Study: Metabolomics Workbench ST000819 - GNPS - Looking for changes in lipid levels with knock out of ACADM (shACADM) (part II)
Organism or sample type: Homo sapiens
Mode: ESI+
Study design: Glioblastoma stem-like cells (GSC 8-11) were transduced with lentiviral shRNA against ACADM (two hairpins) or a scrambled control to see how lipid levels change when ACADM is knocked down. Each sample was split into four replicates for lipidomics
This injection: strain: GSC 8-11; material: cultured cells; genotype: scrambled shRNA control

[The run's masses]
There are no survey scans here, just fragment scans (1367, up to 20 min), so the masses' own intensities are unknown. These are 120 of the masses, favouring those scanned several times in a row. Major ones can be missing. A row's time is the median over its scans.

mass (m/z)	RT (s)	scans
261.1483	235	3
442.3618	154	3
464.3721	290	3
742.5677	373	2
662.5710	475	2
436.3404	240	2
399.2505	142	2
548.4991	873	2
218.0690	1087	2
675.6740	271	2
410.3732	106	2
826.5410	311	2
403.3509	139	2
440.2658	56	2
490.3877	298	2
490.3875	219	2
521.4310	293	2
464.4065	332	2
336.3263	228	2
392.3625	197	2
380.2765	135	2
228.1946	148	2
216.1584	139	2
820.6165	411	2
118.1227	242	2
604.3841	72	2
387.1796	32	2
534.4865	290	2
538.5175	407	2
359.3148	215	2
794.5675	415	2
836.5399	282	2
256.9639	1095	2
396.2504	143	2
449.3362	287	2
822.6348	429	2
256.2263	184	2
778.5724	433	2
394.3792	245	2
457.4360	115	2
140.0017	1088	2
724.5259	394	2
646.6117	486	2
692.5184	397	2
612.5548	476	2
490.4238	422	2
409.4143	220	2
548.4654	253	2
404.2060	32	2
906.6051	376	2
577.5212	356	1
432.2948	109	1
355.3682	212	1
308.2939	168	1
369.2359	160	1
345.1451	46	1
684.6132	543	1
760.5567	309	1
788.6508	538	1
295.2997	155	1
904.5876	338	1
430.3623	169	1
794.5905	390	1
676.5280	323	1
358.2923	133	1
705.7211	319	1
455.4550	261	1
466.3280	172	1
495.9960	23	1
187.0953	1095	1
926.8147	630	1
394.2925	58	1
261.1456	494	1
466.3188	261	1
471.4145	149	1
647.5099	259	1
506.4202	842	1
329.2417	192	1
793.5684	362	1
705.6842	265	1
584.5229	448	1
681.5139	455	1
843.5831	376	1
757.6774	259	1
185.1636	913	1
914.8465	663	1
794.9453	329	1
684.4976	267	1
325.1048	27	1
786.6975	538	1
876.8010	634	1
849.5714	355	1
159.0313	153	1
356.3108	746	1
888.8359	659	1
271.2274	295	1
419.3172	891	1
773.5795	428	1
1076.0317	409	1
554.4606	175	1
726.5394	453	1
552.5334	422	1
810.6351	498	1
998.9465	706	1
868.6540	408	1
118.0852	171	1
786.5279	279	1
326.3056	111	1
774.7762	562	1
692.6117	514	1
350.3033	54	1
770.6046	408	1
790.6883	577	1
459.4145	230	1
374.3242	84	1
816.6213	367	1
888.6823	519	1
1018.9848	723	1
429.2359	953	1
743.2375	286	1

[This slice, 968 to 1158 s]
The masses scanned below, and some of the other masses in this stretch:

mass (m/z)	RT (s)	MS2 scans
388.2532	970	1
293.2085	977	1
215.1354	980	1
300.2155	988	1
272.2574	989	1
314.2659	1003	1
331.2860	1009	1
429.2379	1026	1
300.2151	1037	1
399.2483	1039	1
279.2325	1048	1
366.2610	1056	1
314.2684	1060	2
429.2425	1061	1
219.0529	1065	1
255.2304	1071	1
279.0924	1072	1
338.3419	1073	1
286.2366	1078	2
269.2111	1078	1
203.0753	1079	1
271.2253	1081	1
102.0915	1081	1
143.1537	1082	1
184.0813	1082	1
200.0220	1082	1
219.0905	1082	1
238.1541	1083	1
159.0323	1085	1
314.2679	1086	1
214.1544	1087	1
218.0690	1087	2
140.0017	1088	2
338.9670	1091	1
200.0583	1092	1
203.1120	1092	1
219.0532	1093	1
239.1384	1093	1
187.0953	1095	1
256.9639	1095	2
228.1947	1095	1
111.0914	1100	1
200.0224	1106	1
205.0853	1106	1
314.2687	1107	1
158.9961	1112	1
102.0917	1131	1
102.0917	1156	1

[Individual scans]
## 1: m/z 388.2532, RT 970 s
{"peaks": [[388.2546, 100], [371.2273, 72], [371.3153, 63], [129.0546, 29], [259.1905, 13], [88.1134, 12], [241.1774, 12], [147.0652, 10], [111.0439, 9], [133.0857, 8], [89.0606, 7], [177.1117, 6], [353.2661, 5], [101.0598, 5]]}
[M+NH4]+ of C16H34O9; probably Octaethylene glycol, OCCOCCOCCOCCOCCOCCOCCOCCO or a near isomer. Confidence 0.73.
Ranked candidates for C16H34O9 [M+NH4]+: Octaethylene glycol, OCCOCCOCCOCCOCCOCCOCCOCCO (0.36) | other (0.64)
Fragment ions: 89.0606 C4H9O2+ | 101.0598 C5H9O2+ | 111.0439 C6H7O2+ | 129.0546 C6H9O3+ | 133.0857 C6H13O3+ | 147.0652 C6H11O4+ | 177.1117 C8H17O4+ | 259.1905 C14H27O4+ | 371.2273 C16H35O9+ | 388.2546 precursor

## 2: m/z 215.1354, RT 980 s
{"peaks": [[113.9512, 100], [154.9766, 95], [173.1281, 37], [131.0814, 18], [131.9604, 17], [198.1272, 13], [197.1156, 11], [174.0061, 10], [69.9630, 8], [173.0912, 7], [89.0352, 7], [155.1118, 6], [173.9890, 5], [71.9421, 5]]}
Unassigned.

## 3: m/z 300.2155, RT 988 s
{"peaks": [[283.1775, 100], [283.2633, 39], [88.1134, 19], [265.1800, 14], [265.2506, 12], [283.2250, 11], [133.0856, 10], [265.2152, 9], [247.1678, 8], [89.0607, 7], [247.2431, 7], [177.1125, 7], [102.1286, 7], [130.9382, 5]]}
Best ion formula, uncertain: C16H30NO4+.

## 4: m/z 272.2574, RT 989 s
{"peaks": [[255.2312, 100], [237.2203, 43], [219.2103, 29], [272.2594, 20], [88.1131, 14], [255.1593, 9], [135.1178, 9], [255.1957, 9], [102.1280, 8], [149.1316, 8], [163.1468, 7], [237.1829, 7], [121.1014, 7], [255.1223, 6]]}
Ion formula C16H34NO2+; adduct and structure open. Confidence 1.00.
Fragment ions: 121.1014 C9H13+ | 149.1316 C11H17+ | 219.2103 C16H27+ | 237.2203 C16H29O+ | 255.2312 C16H31O2+ | 272.2594 precursor

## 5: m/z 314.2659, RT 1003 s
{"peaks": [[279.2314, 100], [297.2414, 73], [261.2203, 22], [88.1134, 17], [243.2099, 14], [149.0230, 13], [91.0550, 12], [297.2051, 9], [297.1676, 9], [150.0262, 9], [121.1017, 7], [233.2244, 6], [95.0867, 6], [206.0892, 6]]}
Low-mass fragments fit 91.0550 C7H7+.

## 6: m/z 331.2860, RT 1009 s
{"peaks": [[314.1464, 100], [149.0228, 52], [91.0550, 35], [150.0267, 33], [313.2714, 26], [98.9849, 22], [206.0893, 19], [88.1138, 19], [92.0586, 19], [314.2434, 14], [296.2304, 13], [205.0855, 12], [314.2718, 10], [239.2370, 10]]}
Ion formula C19H39O4+; adduct and structure open.

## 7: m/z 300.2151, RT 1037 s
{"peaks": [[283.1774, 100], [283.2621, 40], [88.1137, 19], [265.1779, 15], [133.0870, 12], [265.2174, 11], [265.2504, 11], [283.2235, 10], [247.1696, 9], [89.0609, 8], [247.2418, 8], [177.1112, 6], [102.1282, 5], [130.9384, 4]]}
Mass differences fit H2O + NH3 to 265.1779. Low-mass fragments fit 102.1282 C6H16N+.

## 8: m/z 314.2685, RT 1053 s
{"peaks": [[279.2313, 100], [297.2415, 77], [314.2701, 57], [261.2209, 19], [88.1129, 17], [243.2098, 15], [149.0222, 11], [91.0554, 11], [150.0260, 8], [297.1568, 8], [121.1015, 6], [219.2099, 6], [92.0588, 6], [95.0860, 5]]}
C18H36NO3+; most likely C18H32O3 as [M+NH4]+. No structure assigned. Confidence 0.84.
Fragment ions: 95.0860 C7H11+ | 121.1015 C9H13+ | 219.2099 C16H27+ | 243.2098 C18H27+ | 261.2209 C18H29O+ | 279.2313 C18H31O2+ | 297.2415 C18H33O3+ | 314.2701 precursor

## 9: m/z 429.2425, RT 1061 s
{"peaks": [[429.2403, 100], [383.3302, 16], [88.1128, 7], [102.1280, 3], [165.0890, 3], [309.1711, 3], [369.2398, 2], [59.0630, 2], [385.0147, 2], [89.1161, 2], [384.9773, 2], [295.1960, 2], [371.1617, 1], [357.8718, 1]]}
Low-mass fragments fit 102.1280 C6H16N+, 88.1128 C5H14N+.

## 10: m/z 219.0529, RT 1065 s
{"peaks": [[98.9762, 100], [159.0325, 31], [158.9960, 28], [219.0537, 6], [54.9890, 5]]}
Likely metal adduct ion. Confidence 0.60.

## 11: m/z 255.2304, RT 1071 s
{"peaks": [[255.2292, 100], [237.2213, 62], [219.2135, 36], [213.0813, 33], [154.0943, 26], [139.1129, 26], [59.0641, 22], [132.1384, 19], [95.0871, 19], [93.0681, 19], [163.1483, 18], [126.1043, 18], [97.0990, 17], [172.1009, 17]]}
Best ion formula, uncertain: C16H31O2+.

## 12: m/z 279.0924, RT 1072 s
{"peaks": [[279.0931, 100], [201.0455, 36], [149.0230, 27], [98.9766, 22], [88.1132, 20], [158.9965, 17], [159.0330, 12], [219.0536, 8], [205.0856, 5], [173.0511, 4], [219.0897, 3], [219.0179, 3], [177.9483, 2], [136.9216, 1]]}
[M+H]+ of C18H15OP; probably Triphenylphosphine oxide, O=P(c1ccccc1)(c1ccccc1)c1ccccc1 or a near isomer.

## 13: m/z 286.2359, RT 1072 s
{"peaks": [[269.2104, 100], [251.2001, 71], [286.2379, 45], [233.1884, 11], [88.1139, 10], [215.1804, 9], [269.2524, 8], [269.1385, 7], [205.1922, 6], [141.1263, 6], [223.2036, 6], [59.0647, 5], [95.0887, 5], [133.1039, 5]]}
C16H32NO3+; most likely C16H28O3 as [M+NH4]+. No structure assigned. This scan alone may not settle the call. Confidence 0.77.
Fragment ions: 141.1263 C9H17O+ | 233.1884 C16H25O+ | 251.2001 C16H27O2+ | 269.2104 C16H29O3+ | 286.2379 precursor

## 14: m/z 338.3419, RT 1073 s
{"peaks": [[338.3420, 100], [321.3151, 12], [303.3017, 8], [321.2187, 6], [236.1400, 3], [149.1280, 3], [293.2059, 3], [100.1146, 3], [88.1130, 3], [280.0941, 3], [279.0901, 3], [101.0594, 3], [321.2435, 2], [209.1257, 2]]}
Best ion formula, uncertain: C22H44NO+.

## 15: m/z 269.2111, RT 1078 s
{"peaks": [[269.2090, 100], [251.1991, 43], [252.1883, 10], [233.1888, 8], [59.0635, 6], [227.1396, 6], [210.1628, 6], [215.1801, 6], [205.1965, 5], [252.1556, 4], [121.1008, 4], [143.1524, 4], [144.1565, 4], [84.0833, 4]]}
Ion formula C16H29O3+; adduct and structure open. Confidence 0.95.
Ranked candidates for C16H28O3 [M+H]+: NP45, CC1(C)CCCC2(C)C1CCC(C)(O)C2CC(=O)O (0.37) | 2-heptyl-6-hydroxy-2,3,6,7,8,9-hexahydrooxecin-10-one, CCCCCCCC1CC=CC(O)CCCC(=O)O1 (0.08) | other (0.55)
Fragment ions: 121.1008 C9H13+ | 215.1801 C16H23+ | 233.1888 C16H25O+ | 251.1991 C16H27O2+ | 269.2090 precursor

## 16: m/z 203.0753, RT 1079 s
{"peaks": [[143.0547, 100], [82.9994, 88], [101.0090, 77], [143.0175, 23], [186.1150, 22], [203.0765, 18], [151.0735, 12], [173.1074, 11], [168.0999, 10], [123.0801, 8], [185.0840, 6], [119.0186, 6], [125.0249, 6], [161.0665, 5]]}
Mass differences fit C2H4O2 to 143.0547.

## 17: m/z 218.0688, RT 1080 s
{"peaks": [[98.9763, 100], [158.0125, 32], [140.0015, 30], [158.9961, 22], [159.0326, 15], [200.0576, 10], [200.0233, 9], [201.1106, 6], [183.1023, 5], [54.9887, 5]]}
Likely calcium adduct ion: CaC7H16NO4+. Confidence 0.62.

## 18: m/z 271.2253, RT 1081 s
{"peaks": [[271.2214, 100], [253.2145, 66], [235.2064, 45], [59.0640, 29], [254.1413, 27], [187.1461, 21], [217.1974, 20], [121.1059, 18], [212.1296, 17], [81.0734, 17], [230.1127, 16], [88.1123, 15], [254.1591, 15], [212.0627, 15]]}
Mass differences fit H2O to 253.2145.

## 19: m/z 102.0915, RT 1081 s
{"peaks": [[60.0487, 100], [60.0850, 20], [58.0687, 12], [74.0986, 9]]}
Best ion formula, uncertain: C5H12NO+. Much of the strong signal is not assigned to this ion.

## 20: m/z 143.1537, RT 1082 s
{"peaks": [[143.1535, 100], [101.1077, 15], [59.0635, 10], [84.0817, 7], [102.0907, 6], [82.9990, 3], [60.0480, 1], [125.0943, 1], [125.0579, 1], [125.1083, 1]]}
Best ion formula, uncertain: C8H19N2+. This spectrum alone may not be enough to confirm it.

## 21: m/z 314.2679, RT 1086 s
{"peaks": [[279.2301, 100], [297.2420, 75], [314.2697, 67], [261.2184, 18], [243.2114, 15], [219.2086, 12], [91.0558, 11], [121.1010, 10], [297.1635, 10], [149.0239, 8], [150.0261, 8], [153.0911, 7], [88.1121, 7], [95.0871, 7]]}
C18H36NO3+; most likely C18H32O3 as [M+NH4]+. No structure assigned. Confidence 0.84.
Fragment ions: 121.1010 C9H13+ | 153.0911 C9H13O2+ | 243.2114 C18H27+ | 279.2301 C18H31O2+ | 297.2420 C18H33O3+ | 314.2697 precursor

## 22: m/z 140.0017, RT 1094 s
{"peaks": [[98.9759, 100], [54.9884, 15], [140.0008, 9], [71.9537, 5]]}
Likely inorganic or metal-containing ion. Confidence 0.80.

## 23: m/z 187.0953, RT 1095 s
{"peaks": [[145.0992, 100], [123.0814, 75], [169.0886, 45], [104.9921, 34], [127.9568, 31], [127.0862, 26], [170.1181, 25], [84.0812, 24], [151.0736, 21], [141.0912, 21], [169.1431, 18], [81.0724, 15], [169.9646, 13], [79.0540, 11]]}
Mass differences fit 2 H2O to 151.0736, CH2O2 to 141.0912. Low-mass fragments fit 141.0912 C8H13O2+, 84.0812 C5H10N+, 79.0540 C6H7+.

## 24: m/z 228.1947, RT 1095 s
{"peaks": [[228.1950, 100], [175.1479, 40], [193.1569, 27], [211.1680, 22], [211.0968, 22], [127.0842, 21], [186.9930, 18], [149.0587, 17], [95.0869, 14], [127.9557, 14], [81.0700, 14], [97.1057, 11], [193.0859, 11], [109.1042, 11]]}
Ion formula C13H26NO2+; adduct and structure open.

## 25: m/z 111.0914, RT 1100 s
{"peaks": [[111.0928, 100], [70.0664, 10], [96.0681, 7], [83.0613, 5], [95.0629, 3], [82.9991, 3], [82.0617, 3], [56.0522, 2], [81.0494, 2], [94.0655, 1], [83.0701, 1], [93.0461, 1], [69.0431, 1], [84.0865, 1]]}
Best ion formula, uncertain: C6H11N2+. This spectrum alone may not be enough to confirm it.

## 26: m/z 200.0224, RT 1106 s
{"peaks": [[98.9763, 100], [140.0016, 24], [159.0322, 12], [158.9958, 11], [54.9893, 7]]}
Likely calcium adduct ion: CaC6H10NO4+. Confidence 0.80.

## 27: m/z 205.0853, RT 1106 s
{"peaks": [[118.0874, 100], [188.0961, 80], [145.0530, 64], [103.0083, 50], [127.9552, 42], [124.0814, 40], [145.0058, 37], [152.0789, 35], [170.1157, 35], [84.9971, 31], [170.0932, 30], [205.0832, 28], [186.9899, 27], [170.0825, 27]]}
Best ion formula, uncertain: C12H13O3+. This spectrum alone may not be enough to confirm it. Much of the strong signal is not assigned to this ion.

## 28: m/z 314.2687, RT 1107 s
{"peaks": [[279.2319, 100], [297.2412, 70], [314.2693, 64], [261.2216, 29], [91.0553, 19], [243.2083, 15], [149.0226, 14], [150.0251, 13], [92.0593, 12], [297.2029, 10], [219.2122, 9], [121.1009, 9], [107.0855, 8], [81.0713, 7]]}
Best ion formula, uncertain: C18H36NO3+. Another ion of the same compound would help confirm this. Confidence 0.68.
Fragment ions: 107.0855 C8H11+ | 121.1009 C9H13+ | 261.2216 C18H29O+ | 279.2319 C18H31O2+ | 297.2412 C18H33O3+ | 314.2693 precursor

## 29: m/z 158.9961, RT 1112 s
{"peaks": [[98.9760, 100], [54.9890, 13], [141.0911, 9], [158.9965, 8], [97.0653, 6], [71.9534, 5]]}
Likely inorganic or metal-containing ion. Confidence 0.80.

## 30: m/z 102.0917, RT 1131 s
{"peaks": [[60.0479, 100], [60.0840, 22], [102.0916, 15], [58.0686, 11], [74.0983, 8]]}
Best ion formula, uncertain: C5H12NO+.

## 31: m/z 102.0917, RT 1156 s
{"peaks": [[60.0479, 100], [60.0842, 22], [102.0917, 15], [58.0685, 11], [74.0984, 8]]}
Best ion formula, uncertain: C5H12NO+.

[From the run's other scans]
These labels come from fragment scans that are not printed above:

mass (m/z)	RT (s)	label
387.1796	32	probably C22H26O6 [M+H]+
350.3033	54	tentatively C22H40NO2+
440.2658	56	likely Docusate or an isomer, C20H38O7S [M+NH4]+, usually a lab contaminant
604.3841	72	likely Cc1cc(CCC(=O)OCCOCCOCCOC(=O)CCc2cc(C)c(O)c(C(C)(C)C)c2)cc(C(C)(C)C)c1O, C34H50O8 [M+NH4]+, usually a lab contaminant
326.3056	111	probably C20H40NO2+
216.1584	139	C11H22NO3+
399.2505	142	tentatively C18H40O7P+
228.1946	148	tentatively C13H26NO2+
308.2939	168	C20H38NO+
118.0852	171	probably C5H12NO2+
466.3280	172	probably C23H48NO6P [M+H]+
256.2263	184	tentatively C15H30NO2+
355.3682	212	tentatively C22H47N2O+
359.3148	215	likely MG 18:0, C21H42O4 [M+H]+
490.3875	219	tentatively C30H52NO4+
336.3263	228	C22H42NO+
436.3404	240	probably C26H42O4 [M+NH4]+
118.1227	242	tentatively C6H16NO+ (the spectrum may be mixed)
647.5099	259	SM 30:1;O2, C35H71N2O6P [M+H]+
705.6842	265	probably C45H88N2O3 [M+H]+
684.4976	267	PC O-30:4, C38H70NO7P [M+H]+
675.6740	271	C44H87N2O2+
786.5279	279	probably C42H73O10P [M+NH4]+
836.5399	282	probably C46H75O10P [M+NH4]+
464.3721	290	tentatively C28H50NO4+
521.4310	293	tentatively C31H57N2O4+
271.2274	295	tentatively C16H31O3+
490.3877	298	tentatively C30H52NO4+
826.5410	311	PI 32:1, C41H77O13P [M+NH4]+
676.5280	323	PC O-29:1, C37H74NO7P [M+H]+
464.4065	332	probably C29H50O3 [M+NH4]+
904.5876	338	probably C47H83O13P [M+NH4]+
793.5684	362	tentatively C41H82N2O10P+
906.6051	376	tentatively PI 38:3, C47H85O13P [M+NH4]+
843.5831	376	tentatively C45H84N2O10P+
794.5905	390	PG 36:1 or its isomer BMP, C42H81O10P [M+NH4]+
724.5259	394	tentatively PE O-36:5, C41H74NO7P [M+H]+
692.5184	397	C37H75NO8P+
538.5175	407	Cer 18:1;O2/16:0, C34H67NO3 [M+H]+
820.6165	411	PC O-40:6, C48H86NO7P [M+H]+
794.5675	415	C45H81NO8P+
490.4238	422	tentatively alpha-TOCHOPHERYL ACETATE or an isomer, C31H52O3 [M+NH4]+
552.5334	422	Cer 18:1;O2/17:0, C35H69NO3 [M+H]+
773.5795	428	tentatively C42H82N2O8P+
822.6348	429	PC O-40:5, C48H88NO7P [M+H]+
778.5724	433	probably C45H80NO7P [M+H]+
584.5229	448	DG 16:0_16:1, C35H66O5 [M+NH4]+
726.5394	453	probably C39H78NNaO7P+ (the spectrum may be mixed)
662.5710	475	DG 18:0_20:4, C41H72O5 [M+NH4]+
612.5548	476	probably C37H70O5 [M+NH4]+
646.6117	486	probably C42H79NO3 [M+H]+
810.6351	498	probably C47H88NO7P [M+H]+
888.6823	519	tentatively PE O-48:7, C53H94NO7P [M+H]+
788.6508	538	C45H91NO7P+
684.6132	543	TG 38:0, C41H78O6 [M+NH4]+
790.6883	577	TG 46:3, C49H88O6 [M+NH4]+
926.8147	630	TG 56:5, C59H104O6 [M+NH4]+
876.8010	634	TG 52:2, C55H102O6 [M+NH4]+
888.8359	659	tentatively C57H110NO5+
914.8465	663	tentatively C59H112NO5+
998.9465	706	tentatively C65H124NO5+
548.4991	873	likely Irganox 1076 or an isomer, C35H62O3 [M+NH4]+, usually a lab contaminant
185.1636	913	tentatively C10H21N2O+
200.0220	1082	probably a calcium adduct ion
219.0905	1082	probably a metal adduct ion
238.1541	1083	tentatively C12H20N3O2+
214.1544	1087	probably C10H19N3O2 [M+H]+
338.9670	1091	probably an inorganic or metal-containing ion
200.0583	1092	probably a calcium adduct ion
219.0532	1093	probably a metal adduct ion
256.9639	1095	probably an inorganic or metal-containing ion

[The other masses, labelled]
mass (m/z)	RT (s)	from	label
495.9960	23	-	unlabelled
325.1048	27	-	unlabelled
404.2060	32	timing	probably [M+NH4]+ of the molecule that gives 387.1796 (C22H26O6)
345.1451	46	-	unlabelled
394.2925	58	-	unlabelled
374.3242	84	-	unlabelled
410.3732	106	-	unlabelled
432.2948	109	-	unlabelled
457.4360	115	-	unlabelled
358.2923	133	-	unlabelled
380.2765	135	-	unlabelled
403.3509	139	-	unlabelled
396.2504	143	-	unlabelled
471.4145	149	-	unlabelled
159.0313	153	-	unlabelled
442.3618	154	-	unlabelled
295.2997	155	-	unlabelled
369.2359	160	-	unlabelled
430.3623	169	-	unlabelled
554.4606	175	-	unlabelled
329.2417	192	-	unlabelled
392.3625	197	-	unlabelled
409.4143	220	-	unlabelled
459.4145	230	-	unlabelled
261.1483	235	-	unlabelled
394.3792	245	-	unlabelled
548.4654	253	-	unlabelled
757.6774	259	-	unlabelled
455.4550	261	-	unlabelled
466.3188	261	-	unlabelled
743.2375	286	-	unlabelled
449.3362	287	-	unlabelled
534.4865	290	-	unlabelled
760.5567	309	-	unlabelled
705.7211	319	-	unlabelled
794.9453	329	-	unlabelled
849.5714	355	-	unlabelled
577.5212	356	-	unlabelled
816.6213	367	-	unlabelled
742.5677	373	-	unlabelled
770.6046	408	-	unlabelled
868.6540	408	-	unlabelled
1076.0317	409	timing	probably [2M+H]+ of the molecule that gives 538.5175 (Cer 18:1;O2/16:0)
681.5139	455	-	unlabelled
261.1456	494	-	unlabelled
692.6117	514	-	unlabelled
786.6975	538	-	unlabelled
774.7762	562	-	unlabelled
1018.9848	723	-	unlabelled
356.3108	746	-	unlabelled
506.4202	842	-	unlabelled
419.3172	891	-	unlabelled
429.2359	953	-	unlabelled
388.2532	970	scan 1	likely Octaethylene glycol or an isomer, C16H34O9 [M+NH4]+, usually a lab contaminant
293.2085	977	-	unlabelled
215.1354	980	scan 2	unlabelled
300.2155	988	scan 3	tentatively C16H30NO4+
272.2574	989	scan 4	C16H34NO2+
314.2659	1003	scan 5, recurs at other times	unlabelled (perhaps background, or a peak's tail)
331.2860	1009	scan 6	probably C19H39O4+
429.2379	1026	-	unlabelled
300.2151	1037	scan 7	unlabelled
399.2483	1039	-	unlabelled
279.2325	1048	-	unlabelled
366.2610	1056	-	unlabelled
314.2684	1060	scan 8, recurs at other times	probably C18H32O3 [M+NH4]+ (perhaps background, or a peak's tail)
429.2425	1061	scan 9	unlabelled
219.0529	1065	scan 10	probably a metal adduct ion
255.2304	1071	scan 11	tentatively C16H31O2+
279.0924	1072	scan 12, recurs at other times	likely Triphenylphosphine oxide or an isomer, C18H15OP [M+H]+, usually a lab contaminant (perhaps background, or a peak's tail)
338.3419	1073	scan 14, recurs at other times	tentatively C22H44NO+ (perhaps background, or a peak's tail)
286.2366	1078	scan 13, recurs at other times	probably C16H28O3 [M+NH4]+ (perhaps background, or a peak's tail)
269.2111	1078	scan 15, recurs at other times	C16H29O3+ (perhaps background, or a peak's tail)
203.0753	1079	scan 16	unlabelled
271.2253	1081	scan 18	unlabelled
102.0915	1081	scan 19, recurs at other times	tentatively C5H12NO+ (the spectrum may be mixed) (perhaps background, or a peak's tail)
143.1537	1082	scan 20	tentatively C8H19N2+
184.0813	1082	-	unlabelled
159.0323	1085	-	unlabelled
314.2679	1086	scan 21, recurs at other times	probably C18H32O3 [M+NH4]+ (perhaps background, or a peak's tail)
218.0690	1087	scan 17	probably a calcium adduct ion
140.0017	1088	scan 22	probably an inorganic or metal-containing ion
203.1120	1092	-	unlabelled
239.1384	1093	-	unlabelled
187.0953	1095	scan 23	unlabelled
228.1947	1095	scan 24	probably C13H26NO2+
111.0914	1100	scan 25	tentatively C6H11N2+
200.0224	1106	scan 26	probably a calcium adduct ion
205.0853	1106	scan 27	tentatively C12H13O3+ (the spectrum may be mixed)
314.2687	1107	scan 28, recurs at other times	tentatively C18H36NO3+ (perhaps background, or a peak's tail)
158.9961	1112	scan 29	probably an inorganic or metal-containing ion
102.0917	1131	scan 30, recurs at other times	tentatively C5H12NO+ (perhaps background, or a peak's tail)
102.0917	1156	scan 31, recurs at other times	tentatively C5H12NO+ (perhaps background, or a peak's tail)

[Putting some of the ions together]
- At 32 s, 2 masses probably come from one molecule, C22H26O6: 387.1796 [M+H]+ and 404.2060 [M+NH4]+.
- At 407 s, 2 masses probably come from one molecule, Cer 18:1;O2/16:0 (C34H67NO3): 538.5175 [M+H]+ and 1076.0317 [2M+H]+.